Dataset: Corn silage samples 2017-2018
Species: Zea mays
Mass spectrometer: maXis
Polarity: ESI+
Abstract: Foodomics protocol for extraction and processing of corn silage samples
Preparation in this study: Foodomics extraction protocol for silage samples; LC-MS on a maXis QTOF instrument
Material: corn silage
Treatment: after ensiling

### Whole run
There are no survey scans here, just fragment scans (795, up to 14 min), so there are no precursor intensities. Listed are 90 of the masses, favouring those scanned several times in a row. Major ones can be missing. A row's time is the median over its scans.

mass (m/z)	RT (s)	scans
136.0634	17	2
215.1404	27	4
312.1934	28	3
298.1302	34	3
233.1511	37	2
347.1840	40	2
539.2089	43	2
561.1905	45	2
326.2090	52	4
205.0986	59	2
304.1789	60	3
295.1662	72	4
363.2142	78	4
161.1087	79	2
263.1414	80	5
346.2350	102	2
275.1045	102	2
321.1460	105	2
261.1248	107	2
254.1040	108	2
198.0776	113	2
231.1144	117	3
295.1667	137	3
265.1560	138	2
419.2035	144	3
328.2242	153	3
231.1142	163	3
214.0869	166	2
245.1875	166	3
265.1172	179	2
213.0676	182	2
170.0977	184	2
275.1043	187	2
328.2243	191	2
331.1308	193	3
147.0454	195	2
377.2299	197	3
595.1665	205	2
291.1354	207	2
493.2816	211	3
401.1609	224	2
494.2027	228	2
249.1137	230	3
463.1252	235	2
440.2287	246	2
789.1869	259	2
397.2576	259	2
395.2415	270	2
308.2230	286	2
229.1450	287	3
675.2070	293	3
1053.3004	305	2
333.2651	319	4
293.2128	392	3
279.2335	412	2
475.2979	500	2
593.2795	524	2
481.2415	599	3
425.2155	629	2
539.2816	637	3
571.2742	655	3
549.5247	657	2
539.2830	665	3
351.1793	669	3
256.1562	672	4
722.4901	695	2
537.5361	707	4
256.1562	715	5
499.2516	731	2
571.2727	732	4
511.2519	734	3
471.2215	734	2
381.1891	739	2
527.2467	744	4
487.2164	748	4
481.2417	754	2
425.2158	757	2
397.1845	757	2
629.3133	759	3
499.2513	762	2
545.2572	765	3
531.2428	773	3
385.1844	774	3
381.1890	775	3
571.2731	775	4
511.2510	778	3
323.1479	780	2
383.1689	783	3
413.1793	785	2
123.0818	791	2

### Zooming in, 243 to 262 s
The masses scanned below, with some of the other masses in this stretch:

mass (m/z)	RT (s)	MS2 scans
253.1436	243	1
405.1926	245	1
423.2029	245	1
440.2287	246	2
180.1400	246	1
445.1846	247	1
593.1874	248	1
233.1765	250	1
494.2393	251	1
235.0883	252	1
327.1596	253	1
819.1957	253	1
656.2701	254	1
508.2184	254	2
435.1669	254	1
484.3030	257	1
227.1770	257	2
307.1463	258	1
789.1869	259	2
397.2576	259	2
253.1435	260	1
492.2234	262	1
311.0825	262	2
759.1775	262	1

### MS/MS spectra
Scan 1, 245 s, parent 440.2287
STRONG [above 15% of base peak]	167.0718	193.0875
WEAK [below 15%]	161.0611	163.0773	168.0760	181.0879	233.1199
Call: [M+NH4]+ of C22H30O8; best candidate, uncertain: 5,5'-Dimethoxysecoisolariciresinol, COc1cc(CC(CO)C(CO)Cc2cc(OC)c(O)c(OC)c2)cc(OC)c1O. Confidence 0.53. Likely class: Dibenzylbutane lignans.
Peaks: 161.0611: C10H9O2+; 163.0773: C10H11O2+; 167.0718: C9H11O3+; 181.0879: C10H13O3+; 193.0875: C11H13O3+; 233.1199: C14H17O3+
Chance of each structure for C22H30O8 [M+NH4]+: 53% 5,5'-Dimethoxysecoisolariciresinol, COc1cc(CC(CO)C(CO)Cc2cc(OC)c(O)c(OC)c2)cc(OC)c1O; 47% not listed

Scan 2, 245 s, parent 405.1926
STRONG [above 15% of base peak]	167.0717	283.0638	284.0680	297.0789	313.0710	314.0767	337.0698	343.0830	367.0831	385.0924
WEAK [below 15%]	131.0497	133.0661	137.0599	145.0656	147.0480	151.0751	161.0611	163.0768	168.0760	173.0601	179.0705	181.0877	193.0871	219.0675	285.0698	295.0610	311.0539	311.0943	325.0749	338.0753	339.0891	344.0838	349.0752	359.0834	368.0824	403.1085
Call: Ion C22H29O7+, likely [M+H]+ of C22H28O7; structure open. Much of the strong signal is not assigned to this ion.

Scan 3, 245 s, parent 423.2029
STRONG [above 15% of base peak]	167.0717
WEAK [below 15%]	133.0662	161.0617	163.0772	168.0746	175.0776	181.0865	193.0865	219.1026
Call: Elutes with scan 1, and together they fit one molecule, C22H30O8, as [M+NH4]+ there and [M+H]+ here. [M+H]+ of C22H30O8; best candidate, uncertain: 5,5'-Dimethoxysecoisolariciresinol, COc1cc(CC(CO)C(CO)Cc2cc(OC)c(O)c(OC)c2)cc(OC)c1O. Confidence 0.54. Likely class: Dibenzylbutane lignans.
Peaks: 133.0662: C9H9O+; 161.0617: C10H9O2+; 163.0772: C10H11O2+; 167.0717: C9H11O3+; 175.0776: C11H11O2+; 181.0865: C10H13O3+; 193.0865: C11H13O3+; 219.1026: C13H15O3+
Chance of each structure for C22H30O8 [M+H]+: 54% 5,5'-Dimethoxysecoisolariciresinol, COc1cc(CC(CO)C(CO)Cc2cc(OC)c(O)c(OC)c2)cc(OC)c1O; 4% COc1cc(CC(O)C(O)CC(O)CCc2cc(OC)c(O)c(OC)c2)ccc1O; 42% not listed

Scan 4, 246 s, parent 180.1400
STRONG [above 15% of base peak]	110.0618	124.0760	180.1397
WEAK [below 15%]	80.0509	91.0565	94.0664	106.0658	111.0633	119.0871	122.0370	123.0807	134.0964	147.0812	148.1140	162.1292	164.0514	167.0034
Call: Best ion formula, uncertain: C11H18NO+. Confidence 0.85.
Peaks: 80.0509: C5H6N+; 94.0664: C6H8N+ loss of C5H10O; 106.0658: C7H8N+ loss of C4H10O; 110.0618: C6H8NO+ loss of C5H10; 119.0871: C9H11+ loss of C2H7NO; 123.0807: C8H11O+ loss of C3H7N; 124.0760: C7H10NO+ loss of C4H8; 134.0964: C9H12N+ loss of C2H6O; 148.1140: C10H14N+ loss of CH4O; 162.1292: C11H16N+ loss of H2O; 180.1397: C11H18NO+ (precursor)

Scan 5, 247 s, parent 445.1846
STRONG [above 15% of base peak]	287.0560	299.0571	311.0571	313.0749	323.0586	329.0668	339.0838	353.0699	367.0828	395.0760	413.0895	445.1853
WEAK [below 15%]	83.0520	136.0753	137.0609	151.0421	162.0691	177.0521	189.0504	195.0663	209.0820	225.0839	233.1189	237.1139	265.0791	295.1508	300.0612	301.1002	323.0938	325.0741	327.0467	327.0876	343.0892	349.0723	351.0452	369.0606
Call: Appears at about the same time as scan 1, and together they fit one molecule, C22H30O8, as [M+NH4]+ there and [M+Na]+ here. The ion is then C22H30NaO8+.

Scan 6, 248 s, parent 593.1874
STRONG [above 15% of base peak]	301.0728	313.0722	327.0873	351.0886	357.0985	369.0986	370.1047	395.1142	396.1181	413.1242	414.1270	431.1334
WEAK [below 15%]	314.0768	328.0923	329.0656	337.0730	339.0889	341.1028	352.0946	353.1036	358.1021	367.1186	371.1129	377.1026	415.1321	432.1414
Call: Ion C28H33O14+, likely [M+H]+ of C28H32O14; structure open. Confidence 0.96. Likely class: Flavonoids.
Peaks: 301.0728: C16H13O6+; 313.0722: C17H13O6+; 327.0873: C18H15O6+; 337.0730: C19H13O6+; 339.0889: C19H15O6+; 341.1028: C19H17O6+; 351.0886: C20H15O6+; 353.1036: C20H17O6+; 357.0985: C19H17O7+; 367.1186: C21H19O6+; 369.0986: C20H17O7+; 371.1129: C20H19O7+; 395.1142: C22H19O7+; 413.1242: C22H21O8+
Chance of each structure for C28H32O14 [M+H]+: 18% COc1cc(-c2cc(=O)c3c(O)c(C4CC(O)C(O)C(C)O4)c(OC4OC(CO)C(O)C(O)C4O)cc3o2)ccc1O; 5% Torosaflavone B 3'-O-glucopyranoside, COc1ccc(-c2cc(=O)c3c(O)c(C4CC(O)C(O)C(C)O4)c(O)cc3o2)cc1OC1OC(CO)C(O)C(O)C1O; 77% not listed

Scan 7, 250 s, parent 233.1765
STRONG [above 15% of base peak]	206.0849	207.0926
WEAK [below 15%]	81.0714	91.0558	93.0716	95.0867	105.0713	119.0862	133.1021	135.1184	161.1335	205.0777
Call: Best ion formula, uncertain: C12H25O4+. Much of the strong signal is not assigned to this ion.

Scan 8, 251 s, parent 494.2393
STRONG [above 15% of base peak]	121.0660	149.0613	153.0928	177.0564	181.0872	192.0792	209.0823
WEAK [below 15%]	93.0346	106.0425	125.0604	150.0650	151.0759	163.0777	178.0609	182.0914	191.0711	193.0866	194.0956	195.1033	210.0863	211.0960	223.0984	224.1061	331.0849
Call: Ion C25H36NO9+, likely [M+NH4]+ of C25H32O9; structure open. Confidence 0.97.
Peaks: 93.0346: C6H5O+; 121.0660: C8H9O+; 125.0604: C7H9O2+; 149.0613: C9H9O2+; 151.0759: C9H11O2+; 153.0928: C9H13O2+; 163.0777: C10H11O2+; 177.0564: C10H9O3+; 181.0872: C10H13O3+; 191.0711: C11H11O3+; 193.0866: C11H13O3+; 195.1033: C11H15O3+; 209.0823: C11H13O4+; 223.0984: C12H15O4+
Chance of each structure for C25H32O9 [M+NH4]+: 12% COc1cc(C(OC(C)=O)C(C)Oc2c(OC)cc(C=CCO)cc2OC)cc(OC)c1OC; 88% not listed

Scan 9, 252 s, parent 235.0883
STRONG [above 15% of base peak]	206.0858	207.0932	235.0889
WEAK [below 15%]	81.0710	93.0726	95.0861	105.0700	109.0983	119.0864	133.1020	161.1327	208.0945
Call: Ion C15H11N2O+, likely [M+H]+ of C15H10N2O; structure open. Confidence 0.93.
Peaks: 207.0932: C14H11N2+ loss of CO; 235.0889: C15H11N2O+ (precursor)
Chance of each structure for C15H10N2O [M+H]+: 6% 1-(furan-2-yl)-9H-pyrido[3,4-b]indole, c1coc(-c2nccc3c2[nH]c2ccccc23)c1; 6% 1-(furan-3-yl)-9H-pyrido[3,4-b]indole, c1ccc2c(c1)[nH]c1c(-c3ccoc3)nccc12; 6% 2,10-dihydropyrrolo[2,3-a]carbazole-3-carbaldehyde, O=CC1=c2ccc3c([nH]c4ccccc43)c2=NC1; 5% 3,6-dihydropyrrolo[2,3-c]carbazole-1-carbaldehyde, O=Cc1c[nH]c2ccc3[nH]c4ccccc4c3c12; 3% C1=COn2ccc3c4ccccc4nc-3c2C=C1; 74% not listed

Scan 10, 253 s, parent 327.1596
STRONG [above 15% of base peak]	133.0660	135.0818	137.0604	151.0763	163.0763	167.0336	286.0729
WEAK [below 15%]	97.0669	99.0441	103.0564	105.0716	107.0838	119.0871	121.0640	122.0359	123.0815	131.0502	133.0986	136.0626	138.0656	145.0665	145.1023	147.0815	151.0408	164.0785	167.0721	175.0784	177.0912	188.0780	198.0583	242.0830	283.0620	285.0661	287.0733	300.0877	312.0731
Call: Ion formula C20H23O4+; adduct and structure open. Confidence 0.99.
Peaks: 97.0669: C6H9O+; 99.0441: C5H7O2+; 103.0564: C8H7+; 105.0716: C8H9+; 119.0871: C9H11+; 123.0815: C8H11O+; 131.0502: C9H7O+; 133.0660: C9H9O+; 135.0818: C9H11O+; 137.0604: C8H9O2+; 145.0665: C10H9O+; 145.1023: C11H13+; 147.0815: C10H11O+; 151.0408: C8H7O3+; 151.0763: C9H11O2+; 163.0763: C10H11O2+; 167.0721: C9H11O3+; 175.0784: C11H11O2+; 177.0912: C11H13O2+

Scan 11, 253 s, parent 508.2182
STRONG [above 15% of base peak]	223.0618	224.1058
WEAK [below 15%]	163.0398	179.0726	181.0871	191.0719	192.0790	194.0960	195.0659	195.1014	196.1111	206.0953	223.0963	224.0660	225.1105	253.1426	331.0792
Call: Ion C25H34NO10+, likely [M+NH4]+ of C25H30O10; structure open. Confidence 0.96.
Peaks: 163.0398: C9H7O3+; 179.0726: C10H11O3+; 181.0871: C10H13O3+; 191.0719: C11H11O3+; 195.0659: C10H11O4+; 223.0618: C11H11O5+

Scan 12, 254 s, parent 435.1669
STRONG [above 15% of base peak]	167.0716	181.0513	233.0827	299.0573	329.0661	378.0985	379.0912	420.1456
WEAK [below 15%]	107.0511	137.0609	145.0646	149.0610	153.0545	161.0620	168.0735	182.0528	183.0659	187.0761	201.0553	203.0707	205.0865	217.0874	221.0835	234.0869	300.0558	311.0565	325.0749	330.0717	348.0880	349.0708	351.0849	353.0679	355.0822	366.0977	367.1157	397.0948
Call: Ion C22H27O9+, likely [M+H]+ of C22H26O9; structure open. Confidence 0.96.
Peaks: 107.0511: C7H7O+; 137.0609: C8H9O2+; 149.0610: C9H9O2+; 161.0620: C10H9O2+; 167.0716: C9H11O3+; 181.0513: C9H9O4+; 183.0659: C9H11O4+; 187.0761: C12H11O2+; 201.0553: C12H9O3+; 203.0707: C12H11O3+; 205.0865: C12H13O3+; 217.0874: C13H13O3+; 221.0835: C12H13O4+; 233.0827: C13H13O4+; 355.0822: C19H15O7+
Chance of each structure for C22H26O9 [M+H]+: 36% Ciwujiatone, COc1cc(C(=O)C2COC(c3cc(OC)c(O)c(OC)c3)C2CO)cc(OC)c1O; 64% not listed

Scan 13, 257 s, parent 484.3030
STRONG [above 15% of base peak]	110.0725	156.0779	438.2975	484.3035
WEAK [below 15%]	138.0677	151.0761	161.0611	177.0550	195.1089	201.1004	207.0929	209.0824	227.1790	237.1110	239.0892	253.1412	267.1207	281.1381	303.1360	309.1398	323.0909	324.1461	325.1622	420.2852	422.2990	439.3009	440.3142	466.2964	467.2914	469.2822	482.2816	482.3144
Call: Mass differences fit H2O to 466.2964, CO2 to 440.3142, CH2O2 to 438.2975, CH2O2 + H2O to 420.2852. Ranked ion formulas (unconfirmed): C24H42N3O7+ 0.28. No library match.

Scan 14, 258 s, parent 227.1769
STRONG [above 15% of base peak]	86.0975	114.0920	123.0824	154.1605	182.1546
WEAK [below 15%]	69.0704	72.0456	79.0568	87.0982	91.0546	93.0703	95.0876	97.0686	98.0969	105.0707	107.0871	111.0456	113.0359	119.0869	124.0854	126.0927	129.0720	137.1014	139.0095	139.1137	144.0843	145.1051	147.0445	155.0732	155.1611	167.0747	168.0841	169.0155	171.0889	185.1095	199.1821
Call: Ion C12H23N2O2+, likely [M+H]+ of C12H22N2O2; structure open. Confidence 0.93. Likely class: Carboxylic acids and derivatives.
Peaks: 69.0704: C5H9+; 72.0456: C3H6NO+; 86.0975: C5H12N+; 91.0546: C7H7+; 93.0703: C7H9+; 95.0876: C7H11+; 98.0969: C6H12N+; 105.0707: C8H9+; 107.0871: C8H11+; 111.0456: C6H7O2+; 113.0359: C4H5N2O2+; 114.0920: C6H12NO+; 119.0869: C9H11+; 123.0824: C8H11O+; 126.0927: C7H12NO+; 139.1137: C9H15O+ loss of C3H8N2O; 154.1605: C10H20N+ loss of C2H3NO2; 182.1546: C11H20NO+ loss of CH3NO; 199.1821: C11H23N2O+ loss of CO
Chance of each structure for C12H22N2O2 [M+H]+: 51% Cyclo(L-leucyl-leucyl), CC(C)CC1NC(=O)C(CC(C)C)NC1=O; 4% Cyclo-(Leu-Ile), CCC(C)C1N=C(O)C(CC(C)C)N=C1O; 45% not listed

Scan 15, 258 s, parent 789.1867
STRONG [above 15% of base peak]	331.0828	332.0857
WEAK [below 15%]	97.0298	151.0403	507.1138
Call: Ion C36H37O20+, likely [M+H]+ of C36H36O20; structure open. Confidence 0.76.
Peaks: 97.0298: C5H5O2+; 151.0403: C8H7O3+; 331.0828: C17H15O7+; 507.1138: C23H23O13+

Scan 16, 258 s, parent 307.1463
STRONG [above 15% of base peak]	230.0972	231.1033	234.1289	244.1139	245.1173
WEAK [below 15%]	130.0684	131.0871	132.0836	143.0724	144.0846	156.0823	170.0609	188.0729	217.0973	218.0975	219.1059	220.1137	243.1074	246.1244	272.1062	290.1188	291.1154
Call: [M+H]+ of C19H18N2O2; best candidate, uncertain: O=C(O)C1Cc2c([nH]c3ccccc23)C(Cc2ccccc2)N1. Confidence 0.65.
Peaks: 131.0871: C10H11+; 156.0823: C11H10N+; 170.0609: C11H8NO+; 188.0729: C11H10NO2+; 218.0975: C16H12N+ loss of C3H7NO2; 220.1137: C16H14N+ loss of C3H5NO2; 230.0972: C17H12N+ loss of C2H7NO2; 234.1289: C17H16N+ loss of C2H3NO2; 244.1139: C18H14N+ loss of CH5NO2; 290.1188: C19H16NO2+ loss of NH3; 291.1154: C18H15N2O2+ loss of CH4
Chance of each structure for C19H18N2O2 [M+H]+: 65% O=C(O)C1Cc2c([nH]c3ccccc23)C(Cc2ccccc2)N1; 35% not listed

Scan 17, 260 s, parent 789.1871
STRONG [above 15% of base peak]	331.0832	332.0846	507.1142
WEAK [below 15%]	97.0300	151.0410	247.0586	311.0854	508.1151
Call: Ion C36H37O20+, likely [M+H]+ of C36H36O20; structure open. Confidence 0.73.
Peaks: 97.0300: C5H5O2+; 151.0410: C8H7O3+; 331.0832: C17H15O7+; 507.1142: C23H23O13+

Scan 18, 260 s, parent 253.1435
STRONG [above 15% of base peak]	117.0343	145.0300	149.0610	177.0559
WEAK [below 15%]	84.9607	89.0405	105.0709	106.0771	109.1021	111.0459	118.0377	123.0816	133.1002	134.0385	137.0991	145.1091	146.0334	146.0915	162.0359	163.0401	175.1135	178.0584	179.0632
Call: Best ion formula, uncertain: C14H21O4+. This spectrum alone may not be enough to confirm it. Much of the strong signal is not assigned to this ion.

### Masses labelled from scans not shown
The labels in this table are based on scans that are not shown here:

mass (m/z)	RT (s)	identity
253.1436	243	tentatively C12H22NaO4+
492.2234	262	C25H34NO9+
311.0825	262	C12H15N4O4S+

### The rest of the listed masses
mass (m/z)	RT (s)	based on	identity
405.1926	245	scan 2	probably C22H28O7 [M+H]+ (the spectrum may be mixed)
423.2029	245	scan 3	tentatively 5,5'-Dimethoxysecoisolariciresinol, C22H30O8 [M+H]+
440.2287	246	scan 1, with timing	probably [M+NH4]+ of the molecule that gives 423.2029 (tentatively 5,5'-Dimethoxysecoisolariciresinol)
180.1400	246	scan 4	tentatively C11H18NO+
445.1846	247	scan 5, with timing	probably [M+Na]+ of the molecule that gives 423.2029 (tentatively 5,5'-Dimethoxysecoisolariciresinol)
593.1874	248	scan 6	probably C28H32O14 [M+H]+
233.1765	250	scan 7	tentatively C12H25O4+ (the spectrum may be mixed)
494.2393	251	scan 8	probably C25H32O9 [M+NH4]+
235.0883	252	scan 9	probably C15H10N2O [M+H]+
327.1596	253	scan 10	C20H23O4+
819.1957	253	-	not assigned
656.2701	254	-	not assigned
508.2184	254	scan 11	probably C25H30O10 [M+NH4]+
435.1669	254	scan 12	probably C22H26O9 [M+H]+
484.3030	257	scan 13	not assigned
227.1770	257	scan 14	probably C12H22N2O2 [M+H]+
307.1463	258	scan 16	tentatively O=C(O)C1Cc2c([nH]c3ccccc23)C(Cc2ccccc2)N1, C19H18N2O2 [M+H]+
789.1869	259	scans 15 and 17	probably C36H36O20 [M+H]+
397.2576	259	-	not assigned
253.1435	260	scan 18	tentatively C14H21O4+ (the spectrum may be mixed)
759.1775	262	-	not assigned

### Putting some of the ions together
- At 245 s, 3 masses probably come from one molecule, tentatively 5,5'-Dimethoxysecoisolariciresinol (C22H30O8): 423.2029 [M+H]+, 445.1846 [M+Na]+ and 440.2287 [M+NH4]+.